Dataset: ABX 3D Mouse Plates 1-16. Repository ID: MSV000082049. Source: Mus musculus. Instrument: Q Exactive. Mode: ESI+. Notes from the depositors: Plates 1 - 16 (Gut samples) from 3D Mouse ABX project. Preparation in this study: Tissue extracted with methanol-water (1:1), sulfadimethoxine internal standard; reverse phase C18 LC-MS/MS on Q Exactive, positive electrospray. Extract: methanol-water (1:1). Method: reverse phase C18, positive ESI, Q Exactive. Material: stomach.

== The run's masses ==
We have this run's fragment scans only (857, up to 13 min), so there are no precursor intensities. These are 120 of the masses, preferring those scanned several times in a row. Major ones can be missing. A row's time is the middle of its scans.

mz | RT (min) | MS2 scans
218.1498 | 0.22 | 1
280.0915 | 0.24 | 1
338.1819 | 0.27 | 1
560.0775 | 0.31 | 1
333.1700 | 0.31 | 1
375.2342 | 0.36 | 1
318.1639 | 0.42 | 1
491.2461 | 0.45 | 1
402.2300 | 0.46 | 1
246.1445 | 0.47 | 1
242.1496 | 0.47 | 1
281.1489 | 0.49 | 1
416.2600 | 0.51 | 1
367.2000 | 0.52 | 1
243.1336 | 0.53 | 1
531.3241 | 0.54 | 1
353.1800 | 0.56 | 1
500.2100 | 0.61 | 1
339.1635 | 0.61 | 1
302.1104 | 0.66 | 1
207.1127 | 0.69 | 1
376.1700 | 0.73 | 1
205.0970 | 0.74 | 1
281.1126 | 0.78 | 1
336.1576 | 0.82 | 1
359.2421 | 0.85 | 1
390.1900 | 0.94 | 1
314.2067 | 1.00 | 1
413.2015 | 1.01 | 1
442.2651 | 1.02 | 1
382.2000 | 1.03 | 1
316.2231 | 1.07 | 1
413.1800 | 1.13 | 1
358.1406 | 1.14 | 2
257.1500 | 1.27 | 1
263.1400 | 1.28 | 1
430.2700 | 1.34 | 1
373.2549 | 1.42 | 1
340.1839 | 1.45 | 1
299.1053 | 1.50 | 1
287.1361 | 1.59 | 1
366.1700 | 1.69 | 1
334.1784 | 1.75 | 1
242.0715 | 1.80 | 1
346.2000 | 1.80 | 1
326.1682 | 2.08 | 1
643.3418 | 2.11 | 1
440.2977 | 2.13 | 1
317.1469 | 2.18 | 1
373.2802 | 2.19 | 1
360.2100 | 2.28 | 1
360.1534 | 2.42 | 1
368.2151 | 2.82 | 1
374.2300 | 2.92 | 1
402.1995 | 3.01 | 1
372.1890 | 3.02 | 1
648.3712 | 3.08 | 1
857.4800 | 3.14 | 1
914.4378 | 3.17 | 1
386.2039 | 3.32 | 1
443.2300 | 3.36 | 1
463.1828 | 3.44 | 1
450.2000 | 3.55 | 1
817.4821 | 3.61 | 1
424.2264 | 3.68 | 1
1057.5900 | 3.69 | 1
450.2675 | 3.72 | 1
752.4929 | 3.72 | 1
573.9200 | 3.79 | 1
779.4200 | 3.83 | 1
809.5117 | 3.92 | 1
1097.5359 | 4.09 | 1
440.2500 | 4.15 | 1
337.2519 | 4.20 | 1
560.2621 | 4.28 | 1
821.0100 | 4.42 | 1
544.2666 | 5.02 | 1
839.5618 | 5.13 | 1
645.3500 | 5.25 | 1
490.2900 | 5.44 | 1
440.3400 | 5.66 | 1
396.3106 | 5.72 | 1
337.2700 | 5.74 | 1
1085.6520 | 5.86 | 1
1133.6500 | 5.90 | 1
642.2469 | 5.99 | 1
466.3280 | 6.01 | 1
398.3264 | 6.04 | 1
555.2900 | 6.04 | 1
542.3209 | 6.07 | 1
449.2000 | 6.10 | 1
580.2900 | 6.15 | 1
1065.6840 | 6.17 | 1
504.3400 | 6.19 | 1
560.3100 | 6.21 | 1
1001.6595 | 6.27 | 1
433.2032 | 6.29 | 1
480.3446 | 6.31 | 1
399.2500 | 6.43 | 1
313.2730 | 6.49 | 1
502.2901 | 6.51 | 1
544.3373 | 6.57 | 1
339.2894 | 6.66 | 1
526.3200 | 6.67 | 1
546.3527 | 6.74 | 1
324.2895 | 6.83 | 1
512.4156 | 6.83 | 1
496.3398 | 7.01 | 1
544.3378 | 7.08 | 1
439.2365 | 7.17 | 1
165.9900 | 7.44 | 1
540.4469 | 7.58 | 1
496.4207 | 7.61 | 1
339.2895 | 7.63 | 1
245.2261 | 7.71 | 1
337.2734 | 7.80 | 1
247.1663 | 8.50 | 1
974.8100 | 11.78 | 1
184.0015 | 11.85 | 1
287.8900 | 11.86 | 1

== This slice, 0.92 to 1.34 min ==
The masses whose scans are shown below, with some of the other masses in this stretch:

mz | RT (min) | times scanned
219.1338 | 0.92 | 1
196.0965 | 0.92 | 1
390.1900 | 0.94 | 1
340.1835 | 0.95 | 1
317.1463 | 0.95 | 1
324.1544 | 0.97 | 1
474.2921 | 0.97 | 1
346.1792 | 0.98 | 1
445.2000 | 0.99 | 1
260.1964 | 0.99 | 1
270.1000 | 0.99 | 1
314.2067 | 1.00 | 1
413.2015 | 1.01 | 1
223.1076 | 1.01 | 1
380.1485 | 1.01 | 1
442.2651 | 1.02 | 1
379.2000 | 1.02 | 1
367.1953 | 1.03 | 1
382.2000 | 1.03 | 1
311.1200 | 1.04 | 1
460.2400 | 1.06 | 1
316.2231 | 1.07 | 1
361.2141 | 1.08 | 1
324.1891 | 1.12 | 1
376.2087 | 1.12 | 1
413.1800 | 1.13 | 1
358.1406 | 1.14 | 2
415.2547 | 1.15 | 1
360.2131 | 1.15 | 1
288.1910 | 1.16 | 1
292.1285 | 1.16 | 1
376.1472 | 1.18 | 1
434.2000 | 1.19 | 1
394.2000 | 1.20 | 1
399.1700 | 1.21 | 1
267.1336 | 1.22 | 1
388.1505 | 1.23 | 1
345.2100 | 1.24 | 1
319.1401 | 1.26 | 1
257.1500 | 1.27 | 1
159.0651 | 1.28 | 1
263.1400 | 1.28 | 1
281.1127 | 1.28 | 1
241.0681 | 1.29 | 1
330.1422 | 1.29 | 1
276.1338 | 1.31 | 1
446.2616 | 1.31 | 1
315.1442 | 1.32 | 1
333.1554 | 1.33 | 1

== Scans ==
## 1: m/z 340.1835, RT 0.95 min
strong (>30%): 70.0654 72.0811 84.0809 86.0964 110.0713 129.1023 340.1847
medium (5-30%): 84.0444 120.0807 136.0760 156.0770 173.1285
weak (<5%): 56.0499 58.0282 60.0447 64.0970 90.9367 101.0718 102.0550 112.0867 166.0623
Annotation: Likely formula C14H27N3O5 ([M+Na]+, ion C14H27N3NaO5+). This ion alone may not settle the call. Estimated probability 0.92.
Fragment ions: 70.0654: C4H8N+; 72.0811: C4H10N+; 84.0444: C4H6NO+; 84.0809: C5H10N+; 86.0964: C5H12N+; 110.0713: C5H8N3+; 112.0867: C5H10N3+; 136.0760: C8H10NO+; 156.0770: C6H10N3O2+; 173.1285: C8H17N2O2+; 340.1847: precursor

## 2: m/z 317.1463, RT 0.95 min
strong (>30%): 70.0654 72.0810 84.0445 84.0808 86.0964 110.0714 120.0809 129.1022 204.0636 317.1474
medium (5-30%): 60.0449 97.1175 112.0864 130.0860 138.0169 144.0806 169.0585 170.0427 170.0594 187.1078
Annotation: Tentative composition C15H22N2NaO4+. This ion alone may not settle the call. Estimated probability 0.71.
Fragment ions: 60.0449: C2H6NO+; 70.0654: C4H8N+; 72.0810: C4H10N+; 84.0445: C4H6NO+; 84.0808: C5H10N+; 86.0964: C5H12N+; 130.0860: C6H12NO2+; 138.0169: C4H5NNaO3+; 144.0806: C10H10N+; 169.0585: C5H10N2NaO3+; 170.0427: C5H9NNaO4+; 170.0594: C11H8NO+; 187.1078: C8H15N2O3+; 204.0636: C9H11NNaO3+; 317.1474: precursor

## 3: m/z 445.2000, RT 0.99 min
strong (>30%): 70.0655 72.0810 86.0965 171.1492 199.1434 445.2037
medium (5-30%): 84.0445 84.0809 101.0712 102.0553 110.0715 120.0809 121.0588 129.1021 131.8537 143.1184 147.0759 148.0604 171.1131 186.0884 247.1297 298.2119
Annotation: Low-mass fragments fit 171.1492 C9H19N2O+, 171.1131 C8H15N2O2+, 147.0759 C5H11N2O3+, 143.1184 C7H15N2O+, 110.0715 C5H8N3+, 102.0553 C4H8NO2+, 101.0712 C4H9N2O+, 86.0965 C5H12N+, 84.0809 C5H10N+, 84.0445 C4H6NO+, 72.0810 C4H10N+, 70.0655 C4H8N+. Often a marker: 86.0965 (leucine or isoleucine immonium), 84.0809 (lysine or pipecolate immonium), 70.0655 (proline immonium); isomers are possible. Tentative formulas, best first: C20H33N2O7S+, score 0.22. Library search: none.

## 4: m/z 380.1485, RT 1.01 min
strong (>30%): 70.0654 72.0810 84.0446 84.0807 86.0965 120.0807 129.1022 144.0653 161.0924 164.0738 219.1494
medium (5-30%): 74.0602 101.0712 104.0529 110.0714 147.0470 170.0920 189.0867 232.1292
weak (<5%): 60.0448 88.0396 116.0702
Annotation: Tentative formulas, best first: C14H26N3O7S+, score 0.53. Top candidate: [M+H]+ of C14H25N3O7S. If C14H26N3O7S+: peaks explained: 232.1292 C9H18N3O4+, 219.1494 C13H19N2O+, 189.0867 C7H13N2O4+, 170.0920 C7H12N3O2+, 164.0738 C6H14NO2S+, 161.0924 C6H13N2O3+, 147.0470 C6H11O2S+, 144.0653 C6H10NO3+, 116.0702 C5H10NO2+, 110.0714 C5H8N3+, 104.0529 C4H10NS+, 101.0712 C4H9N2O+, 88.0396 C3H6NO2+, 86.0965 C5H12N+, 84.0807 C5H10N+, 84.0446 C4H6NO+, 74.0602 C3H8NO+, 72.0810 C4H10N+, 70.0654 C4H8N+, 60.0448 C2H6NO+. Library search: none.

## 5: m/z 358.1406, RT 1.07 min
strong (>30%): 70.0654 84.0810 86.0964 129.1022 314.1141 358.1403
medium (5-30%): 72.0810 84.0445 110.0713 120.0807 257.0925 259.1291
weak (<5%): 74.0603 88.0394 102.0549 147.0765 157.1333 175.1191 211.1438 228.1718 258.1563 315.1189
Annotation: Low-mass fragments fit 147.0765 C5H11N2O3+, 110.0713 C5H8N3+, 102.0549 C4H8NO2+, 88.0394 C3H6NO2+, 86.0964 C5H12N+, 84.0810 C5H10N+, 84.0445 C4H6NO+, 74.0603 C3H8NO+, 72.0810 C4H10N+, 70.0654 C4H8N+. Often a marker: 110.0713 (histidine immonium), 86.0964 (leucine or isoleucine immonium), 84.0810 (lysine or pipecolate immonium); isomers are possible. Tentative formulas, best first: C13H25N3NaO5S+, score 0.11. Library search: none.

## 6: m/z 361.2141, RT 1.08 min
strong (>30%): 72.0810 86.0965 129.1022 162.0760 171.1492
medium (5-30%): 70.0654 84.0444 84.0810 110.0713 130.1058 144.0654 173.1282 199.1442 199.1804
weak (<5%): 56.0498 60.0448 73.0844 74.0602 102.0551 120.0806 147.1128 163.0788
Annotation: Low-mass fragments fit 171.1492 C9H19N2O+, 144.0654 C6H10NO3+, 110.0713 C5H8N3+, 86.0965 C5H12N+, 84.0810 C5H10N+, 84.0444 C4H6NO+, 72.0810 C4H10N+, 70.0654 C4H8N+. Often a marker: 110.0713 (histidine immonium), 86.0965 (leucine or isoleucine immonium), 84.0810 (lysine or pipecolate immonium); isomers are possible. Tentative formulas, best first: C17H33N2O4S+, score 0.16. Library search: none.

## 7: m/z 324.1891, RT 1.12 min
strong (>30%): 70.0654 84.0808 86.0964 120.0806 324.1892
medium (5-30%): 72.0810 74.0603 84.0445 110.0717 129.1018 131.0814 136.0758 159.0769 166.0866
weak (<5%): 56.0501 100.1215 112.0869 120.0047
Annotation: Tentative composition C14H27N3NaO4+. Estimated probability 0.57.
Fragment ions: 56.0501: C3H6N+; 70.0654: C4H8N+; 72.0810: C4H10N+; 74.0603: C3H8NO+; 84.0445: C4H6NO+; 84.0808: C5H10N+; 86.0964: C5H12N+; 110.0717: C5H8N3+; 112.0869: C5H10N3+; 131.0814: C5H11N2O2+; 136.0758: C8H10NO+; 159.0769: C6H11N2O3+; 166.0866: C9H12NO2+; 324.1892: precursor

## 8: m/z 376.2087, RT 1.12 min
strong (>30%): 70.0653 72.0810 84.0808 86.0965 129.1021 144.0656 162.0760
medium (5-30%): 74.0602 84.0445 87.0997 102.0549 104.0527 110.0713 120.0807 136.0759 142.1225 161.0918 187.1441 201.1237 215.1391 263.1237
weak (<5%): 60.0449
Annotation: Low-mass fragments fit 161.0918 C6H13N2O3+, 144.0656 C6H10NO3+, 142.1225 C8H16NO+, 136.0759 C8H10NO+, 110.0713 C5H8N3+, 102.0549 C4H8NO2+, 86.0965 C5H12N+, 84.0808 C5H10N+, 84.0445 C4H6NO+, 74.0602 C3H8NO+, 72.0810 C4H10N+, 70.0653 C4H8N+. Often a marker: 86.0965 (leucine or isoleucine immonium), 84.0808 (lysine or pipecolate immonium), 84.0445 (glutamate or glutamine fragment); isomers are possible. No confident formula. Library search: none.

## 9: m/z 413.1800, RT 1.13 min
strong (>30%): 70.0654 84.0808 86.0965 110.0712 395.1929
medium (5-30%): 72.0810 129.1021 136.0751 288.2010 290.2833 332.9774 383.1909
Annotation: Low-mass fragments fit 110.0712 C5H8N3+, 86.0965 C5H12N+, 84.0808 C5H10N+, 72.0810 C4H10N+, 70.0654 C4H8N+. Often a marker: 110.0712 (histidine immonium), 86.0965 (leucine or isoleucine immonium), 84.0808 (lysine or pipecolate immonium); isomers are possible. No confident formula. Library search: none.

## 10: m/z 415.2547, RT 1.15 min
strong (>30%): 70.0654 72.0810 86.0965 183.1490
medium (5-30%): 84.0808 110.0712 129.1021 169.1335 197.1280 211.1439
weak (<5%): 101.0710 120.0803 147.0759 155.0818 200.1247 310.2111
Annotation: Likely formula C19H34N4O6 ([M+H]+, ion C19H35N4O6+). Estimated probability 0.96. Class: Polypeptides.
Chance of each structure for C19H34N4O6 [M+H]+: CC(C)CC(NC(=O)C1CCCN1C(=O)C(N)C(C)C)C(=O)NC(CO)C(=O)O (in silico) 8%; CCC(C)C(NC(=O)C1CCCN1C(=O)C(N)C(C)C)C(=O)NC(CO)C(=O)O (in silico) 6%; other 86%
Fragment ions: 70.0654: C4H8N+; 72.0810: C4H10N+; 84.0808: C5H10N+; 86.0965: C5H12N+; 101.0710: C4H9N2O+; 110.0712: C5H8N3+; 147.0759: C5H11N2O3+; 169.1335: C9H17N2O+; 183.1490: C10H19N2O+; 197.1280: C10H17N2O2+; 211.1439: C11H19N2O2+

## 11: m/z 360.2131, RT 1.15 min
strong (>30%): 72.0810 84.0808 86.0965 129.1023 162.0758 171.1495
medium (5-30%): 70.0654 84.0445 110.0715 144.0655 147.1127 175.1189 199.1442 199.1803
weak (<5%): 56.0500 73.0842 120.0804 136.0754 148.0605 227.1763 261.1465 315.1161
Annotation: [M+H]+ of C16H29N3O6; a weak lead is Val-Ile-Glu, CCC(C)C(NC(=O)C(N)C(C)C)C(=O)NC(CCC(=O)O)C(=O)O or something close to it. Estimated probability 0.51.
Fragment ions: 70.0654: C4H8N+; 72.0810: C4H10N+; 84.0445: C4H6NO+; 84.0808: C5H10N+; 86.0965: C5H12N+; 110.0715: C5H8N3+; 144.0655: C6H10NO3+; 147.1127: C6H15N2O2+; 162.0758: C6H12NO4+; 171.1495: C9H19N2O+; 199.1442: C10H19N2O2+; 199.1803: C11H23N2O+

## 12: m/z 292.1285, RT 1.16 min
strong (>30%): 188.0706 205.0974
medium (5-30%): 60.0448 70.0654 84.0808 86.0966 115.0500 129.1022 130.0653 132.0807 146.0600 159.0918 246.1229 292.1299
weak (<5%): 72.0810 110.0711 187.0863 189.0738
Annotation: Likely NC(CO)C(=O)NC(Cc1c[nH]c2ccccc12)C(=O)O or a close isomer (C14H17N3O4, [M+H]+). Estimated probability 0.73. Class: Carboxylic acids and derivatives.
Fragment ions: 60.0448: C2H6NO+; 70.0654: C4H8N+; 84.0808: C5H10N+; 86.0966: C5H12N+; 115.0500: C4H7N2O2+; 130.0653: C9H8N+; 132.0807: C9H10N+; 146.0600: C9H8NO+; 159.0918: C10H11N2+; 187.0863: C11H11N2O+; 188.0706: C11H10NO2+; 205.0974: C11H13N2O2+ loss of C3H5NO2; 246.1229: C13H16N3O2+ loss of CH2O2; 292.1299: precursor

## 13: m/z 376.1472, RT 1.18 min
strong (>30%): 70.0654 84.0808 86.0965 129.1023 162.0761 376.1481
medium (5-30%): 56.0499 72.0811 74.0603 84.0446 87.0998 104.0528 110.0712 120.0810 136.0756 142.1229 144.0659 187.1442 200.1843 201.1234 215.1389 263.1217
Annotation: Tentative composition C16H23N3NaO6+. This ion alone may not settle the call. Estimated probability 0.58.
Fragment ions: 56.0499: C3H6N+; 70.0654: C4H8N+; 72.0811: C4H10N+; 74.0603: C3H8NO+; 84.0446: C4H6NO+; 84.0808: C5H10N+; 86.0965: C5H12N+; 110.0712: C5H8N3+; 136.0756: C8H10NO+; 142.1229: C8H16NO+; 144.0659: C6H10NO3+; 162.0761: C6H12NO4+; 187.1442: C9H19N2O2+; 201.1234: C9H17N2O3+; 215.1389: C10H19N2O3+; 376.1481: precursor

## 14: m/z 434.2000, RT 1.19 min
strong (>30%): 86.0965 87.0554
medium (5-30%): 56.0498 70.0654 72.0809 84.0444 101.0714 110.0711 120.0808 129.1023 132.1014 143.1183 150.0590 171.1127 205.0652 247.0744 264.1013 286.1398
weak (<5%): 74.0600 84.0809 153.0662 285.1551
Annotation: Low-mass fragments fit 171.1127 C8H15N2O2+, 143.1183 C7H15N2O+, 110.0711 C5H8N3+, 101.0714 C4H9N2O+, 87.0554 C3H7N2O+, 86.0965 C5H12N+, 84.0444 C4H6NO+, 72.0809 C4H10N+, 70.0654 C4H8N+, 56.0498 C3H6N+. Often a marker: 86.0965 (leucine or isoleucine immonium), 70.0654 (proline immonium); isomers are possible. No confident formula. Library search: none.

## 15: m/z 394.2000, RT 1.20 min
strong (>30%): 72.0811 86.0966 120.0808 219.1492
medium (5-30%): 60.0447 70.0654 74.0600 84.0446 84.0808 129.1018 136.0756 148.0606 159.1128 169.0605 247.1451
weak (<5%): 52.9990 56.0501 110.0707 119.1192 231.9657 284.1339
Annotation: Low-mass fragments fit 169.0605 C7H9N2O3+, 159.1128 C7H15N2O2+, 148.0606 C5H10NO4+, 136.0756 C8H10NO+, 86.0966 C5H12N+, 84.0808 C5H10N+, 84.0446 C4H6NO+, 74.0600 C3H8NO+, 72.0811 C4H10N+, 70.0654 C4H8N+, 60.0447 C2H6NO+. Often a marker: 86.0966 (leucine or isoleucine immonium), 84.0808 (lysine or pipecolate immonium), 70.0654 (proline immonium); isomers are possible. Tentative formulas, best first: C16H32N3O6S+, score 0.38. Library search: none.

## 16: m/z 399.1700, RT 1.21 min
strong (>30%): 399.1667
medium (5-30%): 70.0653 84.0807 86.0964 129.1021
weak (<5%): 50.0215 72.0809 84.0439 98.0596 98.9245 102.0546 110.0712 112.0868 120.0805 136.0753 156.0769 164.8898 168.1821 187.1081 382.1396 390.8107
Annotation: Low-mass fragments fit 156.0769 C6H10N3O2+, 112.0868 C5H10N3+, 110.0712 C5H8N3+, 102.0546 C4H8NO2+, 86.0964 C5H12N+, 84.0807 C5H10N+, 84.0439 C4H6NO+, 72.0809 C4H10N+, 70.0653 C4H8N+. Often a marker: 110.0712 (histidine immonium), 86.0964 (leucine or isoleucine immonium), 84.0807 (lysine or pipecolate immonium); isomers are possible. Tentative formulas, best first: C17H27N4O5S+, score 0.32. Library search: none.

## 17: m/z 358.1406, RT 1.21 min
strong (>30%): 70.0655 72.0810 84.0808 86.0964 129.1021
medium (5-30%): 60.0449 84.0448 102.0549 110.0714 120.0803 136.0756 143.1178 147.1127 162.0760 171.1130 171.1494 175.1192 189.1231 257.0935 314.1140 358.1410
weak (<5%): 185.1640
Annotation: Low-mass fragments fit 171.1130 C8H15N2O2+, 147.1127 C6H15N2O2+, 143.1178 C7H15N2O+, 136.0756 C8H10NO+, 110.0714 C5H8N3+, 102.0549 C4H8NO2+, 86.0964 C5H12N+, 84.0808 C5H10N+, 84.0448 C4H6NO+, 72.0810 C4H10N+, 70.0655 C4H8N+, 60.0449 C2H6NO+. Often a marker: 110.0714 (histidine immonium), 86.0964 (leucine or isoleucine immonium), 84.0808 (lysine or pipecolate immonium); isomers are possible. No confident formula. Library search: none.

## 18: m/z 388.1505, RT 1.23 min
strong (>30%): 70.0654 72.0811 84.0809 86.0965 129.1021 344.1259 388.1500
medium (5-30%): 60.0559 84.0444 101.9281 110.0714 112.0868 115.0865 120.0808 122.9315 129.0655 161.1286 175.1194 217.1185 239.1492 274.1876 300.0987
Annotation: Low-mass fragments fit 161.1286 C7H17N2O2+, 129.0655 C5H9N2O2+, 115.0865 C5H11N2O+, 112.0868 C5H10N3+, 110.0714 C5H8N3+, 86.0965 C5H12N+, 84.0809 C5H10N+, 84.0444 C4H6NO+, 72.0811 C4H10N+, 70.0654 C4H8N+. Often a marker: 110.0714 (histidine immonium), 86.0965 (leucine or isoleucine immonium), 84.0809 (lysine or pipecolate immonium); isomers are possible. Tentative formulas, best first: C19H22N3O6+, score 0.34. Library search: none.

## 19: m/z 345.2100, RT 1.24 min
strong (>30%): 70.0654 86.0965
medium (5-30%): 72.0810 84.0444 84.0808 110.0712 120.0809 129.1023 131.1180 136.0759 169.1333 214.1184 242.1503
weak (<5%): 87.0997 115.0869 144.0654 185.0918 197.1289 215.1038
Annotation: Low-mass fragments fit 136.0759 C8H10NO+, 131.1180 C6H15N2O+, 110.0712 C5H8N3+, 86.0965 C5H12N+, 84.0808 C5H10N+, 84.0444 C4H6NO+, 72.0810 C4H10N+, 70.0654 C4H8N+. Often a marker: 136.0759 (tyrosine immonium), 86.0965 (leucine or isoleucine immonium), 84.0808 (lysine or pipecolate immonium); isomers are possible. No confident formula. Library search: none.

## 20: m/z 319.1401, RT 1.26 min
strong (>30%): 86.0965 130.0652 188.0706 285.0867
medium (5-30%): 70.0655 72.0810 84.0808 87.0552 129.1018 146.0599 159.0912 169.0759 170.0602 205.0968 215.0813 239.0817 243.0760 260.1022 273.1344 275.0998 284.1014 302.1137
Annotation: Likely Asn-Trp, NC(=O)CC(N)C(=O)NC(Cc1c[nH]c2ccccc12)C(=O)O or a close isomer (C15H18N4O4, [M+H]+). Estimated probability 0.74. Class: Carboxylic acids and derivatives.
Fragment ions: 70.0655: C4H8N+; 72.0810: C4H10N+; 84.0808: C5H10N+; 86.0965: C5H12N+; 87.0552: C3H7N2O+; 130.0652: C9H8N+; 146.0599: C9H8NO+; 159.0912: C10H11N2+; 169.0759: C11H9N2+; 170.0602: C11H8NO+; 188.0706: C11H10NO2+; 205.0968: C11H13N2O2+; 215.0813: C12H11N2O2+; 239.0817: C14H11N2O2+; 243.0760: C13H11N2O3+ loss of C2H8N2O; 260.1022: C13H14N3O3+ loss of C2H5NO; 273.1344: C14H17N4O2+ loss of CH2O2; 302.1137: C15H16N3O4+ loss of NH3

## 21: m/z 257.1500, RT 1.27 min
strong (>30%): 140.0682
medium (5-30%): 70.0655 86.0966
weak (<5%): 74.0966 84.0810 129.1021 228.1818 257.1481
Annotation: Low-mass fragments fit 86.0966 C5H12N+, 70.0655 C4H8N+. Often a marker: 86.0966 (leucine or isoleucine immonium); isomers are possible. No confident formula. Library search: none.

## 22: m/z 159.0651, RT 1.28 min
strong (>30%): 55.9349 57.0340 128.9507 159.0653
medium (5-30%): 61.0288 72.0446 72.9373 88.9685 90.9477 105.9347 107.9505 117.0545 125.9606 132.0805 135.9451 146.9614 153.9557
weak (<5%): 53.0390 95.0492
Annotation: Tentative composition C7H11O4+. Possibly formed in the source.

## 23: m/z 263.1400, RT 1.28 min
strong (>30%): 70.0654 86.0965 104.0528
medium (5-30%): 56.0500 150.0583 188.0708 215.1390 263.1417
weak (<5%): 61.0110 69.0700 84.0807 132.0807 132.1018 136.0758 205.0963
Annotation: Tentative composition C14H19N2O3+. Possibly formed in the source. Estimated probability 0.88.
Fragment ions: 56.0500: C3H6N+; 70.0654: C4H8N+; 86.0965: C5H12N+; 132.1018: C6H14NO2+; 188.0708: C11H10NO2+ loss of C3H9NO; 263.1417: precursor

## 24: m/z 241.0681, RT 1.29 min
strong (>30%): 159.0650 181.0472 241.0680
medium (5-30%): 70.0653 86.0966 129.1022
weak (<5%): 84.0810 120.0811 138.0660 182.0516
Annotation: Mass differences fit C2H4O2 to 181.0472. Low-mass fragments fit 70.0653 C4H8N+. Often a marker: 70.0653 (proline immonium); isomers are possible. No confident formula. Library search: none.

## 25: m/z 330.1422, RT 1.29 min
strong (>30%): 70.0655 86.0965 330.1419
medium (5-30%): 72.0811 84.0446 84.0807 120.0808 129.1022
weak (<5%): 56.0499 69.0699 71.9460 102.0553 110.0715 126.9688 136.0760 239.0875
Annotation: Likely formula C15H21N3O4 ([M+Na]+, ion C15H21N3NaO4+). This ion alone may not settle the call. Estimated probability 0.87.
Fragment ions: 56.0499: C3H6N+; 69.0699: C5H9+; 70.0655: C4H8N+; 72.0811: C4H10N+; 84.0446: C4H6NO+; 84.0807: C5H10N+; 86.0965: C5H12N+; 102.0553: C4H8NO2+; 110.0715: C5H8N3+; 136.0760: C8H10NO+; 330.1419: precursor

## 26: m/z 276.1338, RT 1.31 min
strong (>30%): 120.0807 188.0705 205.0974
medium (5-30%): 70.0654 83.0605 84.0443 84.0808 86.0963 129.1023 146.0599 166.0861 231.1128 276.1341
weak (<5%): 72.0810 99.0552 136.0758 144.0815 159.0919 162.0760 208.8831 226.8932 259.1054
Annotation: [M+H]+ of C14H17N3O3; a weak lead is Alanyl-tryptophan, CC(N)C(=O)NC(Cc1c[nH]c2ccccc12)C(=O)O or something close to it. Estimated probability 0.64. Class: Carboxylic acids and derivatives. This scan alone may not settle the call.
Fragment ions: 70.0654: C4H8N+; 72.0810: C4H10N+; 83.0605: C4H7N2+; 84.0443: C4H6NO+; 84.0808: C5H10N+; 86.0963: C5H12N+; 99.0552: C4H7N2O+; 144.0815: C10H10N+; 146.0599: C9H8NO+; 166.0861: C9H12NO2+; 188.0705: C11H10NO2+ loss of C3H8N2O; 205.0974: C11H13N2O2+ loss of C3H5NO; 231.1128: C13H15N2O2+ loss of CH3NO; 276.1341: precursor

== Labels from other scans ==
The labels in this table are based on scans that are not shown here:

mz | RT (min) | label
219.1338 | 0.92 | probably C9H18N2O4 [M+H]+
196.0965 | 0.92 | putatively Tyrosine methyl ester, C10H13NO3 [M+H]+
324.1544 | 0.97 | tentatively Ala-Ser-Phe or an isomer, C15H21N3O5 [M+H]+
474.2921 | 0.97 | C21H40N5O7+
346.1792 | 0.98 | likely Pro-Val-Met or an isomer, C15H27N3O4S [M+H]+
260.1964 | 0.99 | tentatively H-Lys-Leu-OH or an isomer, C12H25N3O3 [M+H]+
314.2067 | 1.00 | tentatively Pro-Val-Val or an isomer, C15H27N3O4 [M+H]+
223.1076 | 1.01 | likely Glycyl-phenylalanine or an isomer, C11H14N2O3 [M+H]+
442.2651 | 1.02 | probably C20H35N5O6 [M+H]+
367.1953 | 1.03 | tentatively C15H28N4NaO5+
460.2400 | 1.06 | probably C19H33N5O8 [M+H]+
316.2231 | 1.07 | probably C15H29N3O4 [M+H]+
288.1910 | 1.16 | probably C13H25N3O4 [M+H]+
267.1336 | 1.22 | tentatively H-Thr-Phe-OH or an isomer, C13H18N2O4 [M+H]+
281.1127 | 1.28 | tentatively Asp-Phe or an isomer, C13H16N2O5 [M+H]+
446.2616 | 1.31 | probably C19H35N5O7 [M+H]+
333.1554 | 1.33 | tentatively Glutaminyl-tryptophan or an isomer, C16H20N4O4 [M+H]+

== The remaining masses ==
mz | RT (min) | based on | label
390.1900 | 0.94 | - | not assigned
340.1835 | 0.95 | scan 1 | probably C14H27N3O5 [M+Na]+
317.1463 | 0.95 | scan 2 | tentatively C15H22N2NaO4+
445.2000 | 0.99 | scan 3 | not assigned
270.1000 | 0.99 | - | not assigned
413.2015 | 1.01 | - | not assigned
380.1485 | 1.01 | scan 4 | not assigned
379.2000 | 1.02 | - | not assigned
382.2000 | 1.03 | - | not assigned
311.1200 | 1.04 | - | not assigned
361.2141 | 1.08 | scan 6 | not assigned
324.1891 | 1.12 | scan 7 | tentatively C14H27N3NaO4+
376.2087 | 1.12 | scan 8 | not assigned
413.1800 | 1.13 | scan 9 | not assigned
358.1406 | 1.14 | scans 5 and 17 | not assigned
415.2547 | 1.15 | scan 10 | probably C19H34N4O6 [M+H]+
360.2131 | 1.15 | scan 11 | tentatively Val-Ile-Glu or an isomer, C16H29N3O6 [M+H]+
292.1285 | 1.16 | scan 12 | likely NC(CO)C(=O)NC(Cc1c[nH]c2ccccc12)C(=O)O or an isomer, C14H17N3O4 [M+H]+
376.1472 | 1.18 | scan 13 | tentatively C16H23N3NaO6+
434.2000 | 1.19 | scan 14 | not assigned
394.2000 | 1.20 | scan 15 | not assigned
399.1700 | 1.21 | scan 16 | not assigned
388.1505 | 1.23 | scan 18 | not assigned
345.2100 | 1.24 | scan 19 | not assigned
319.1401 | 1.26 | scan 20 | likely Asn-Trp or an isomer, C15H18N4O4 [M+H]+
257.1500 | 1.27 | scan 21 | not assigned
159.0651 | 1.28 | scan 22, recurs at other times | tentatively C7H11O4+ (perhaps background, or a peak's tail)
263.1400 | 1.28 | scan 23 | tentatively C14H19N2O3+
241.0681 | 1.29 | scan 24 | not assigned
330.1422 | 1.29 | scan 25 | probably C15H21N3O4 [M+Na]+
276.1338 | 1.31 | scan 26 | tentatively Alanyl-tryptophan or an isomer, C14H17N3O3 [M+H]+
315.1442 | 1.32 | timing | probably [M+H-H2O]+ of the molecule that gives 333.1554 (tentatively Glutaminyl-tryptophan or an isomer)

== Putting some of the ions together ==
- At 1.33 min, 2 masses probably come from one molecule, tentatively Glutaminyl-tryptophan or an isomer (C16H20N4O4): 333.1554 [M+H]+ and 315.1442 [M+H-H2O]+.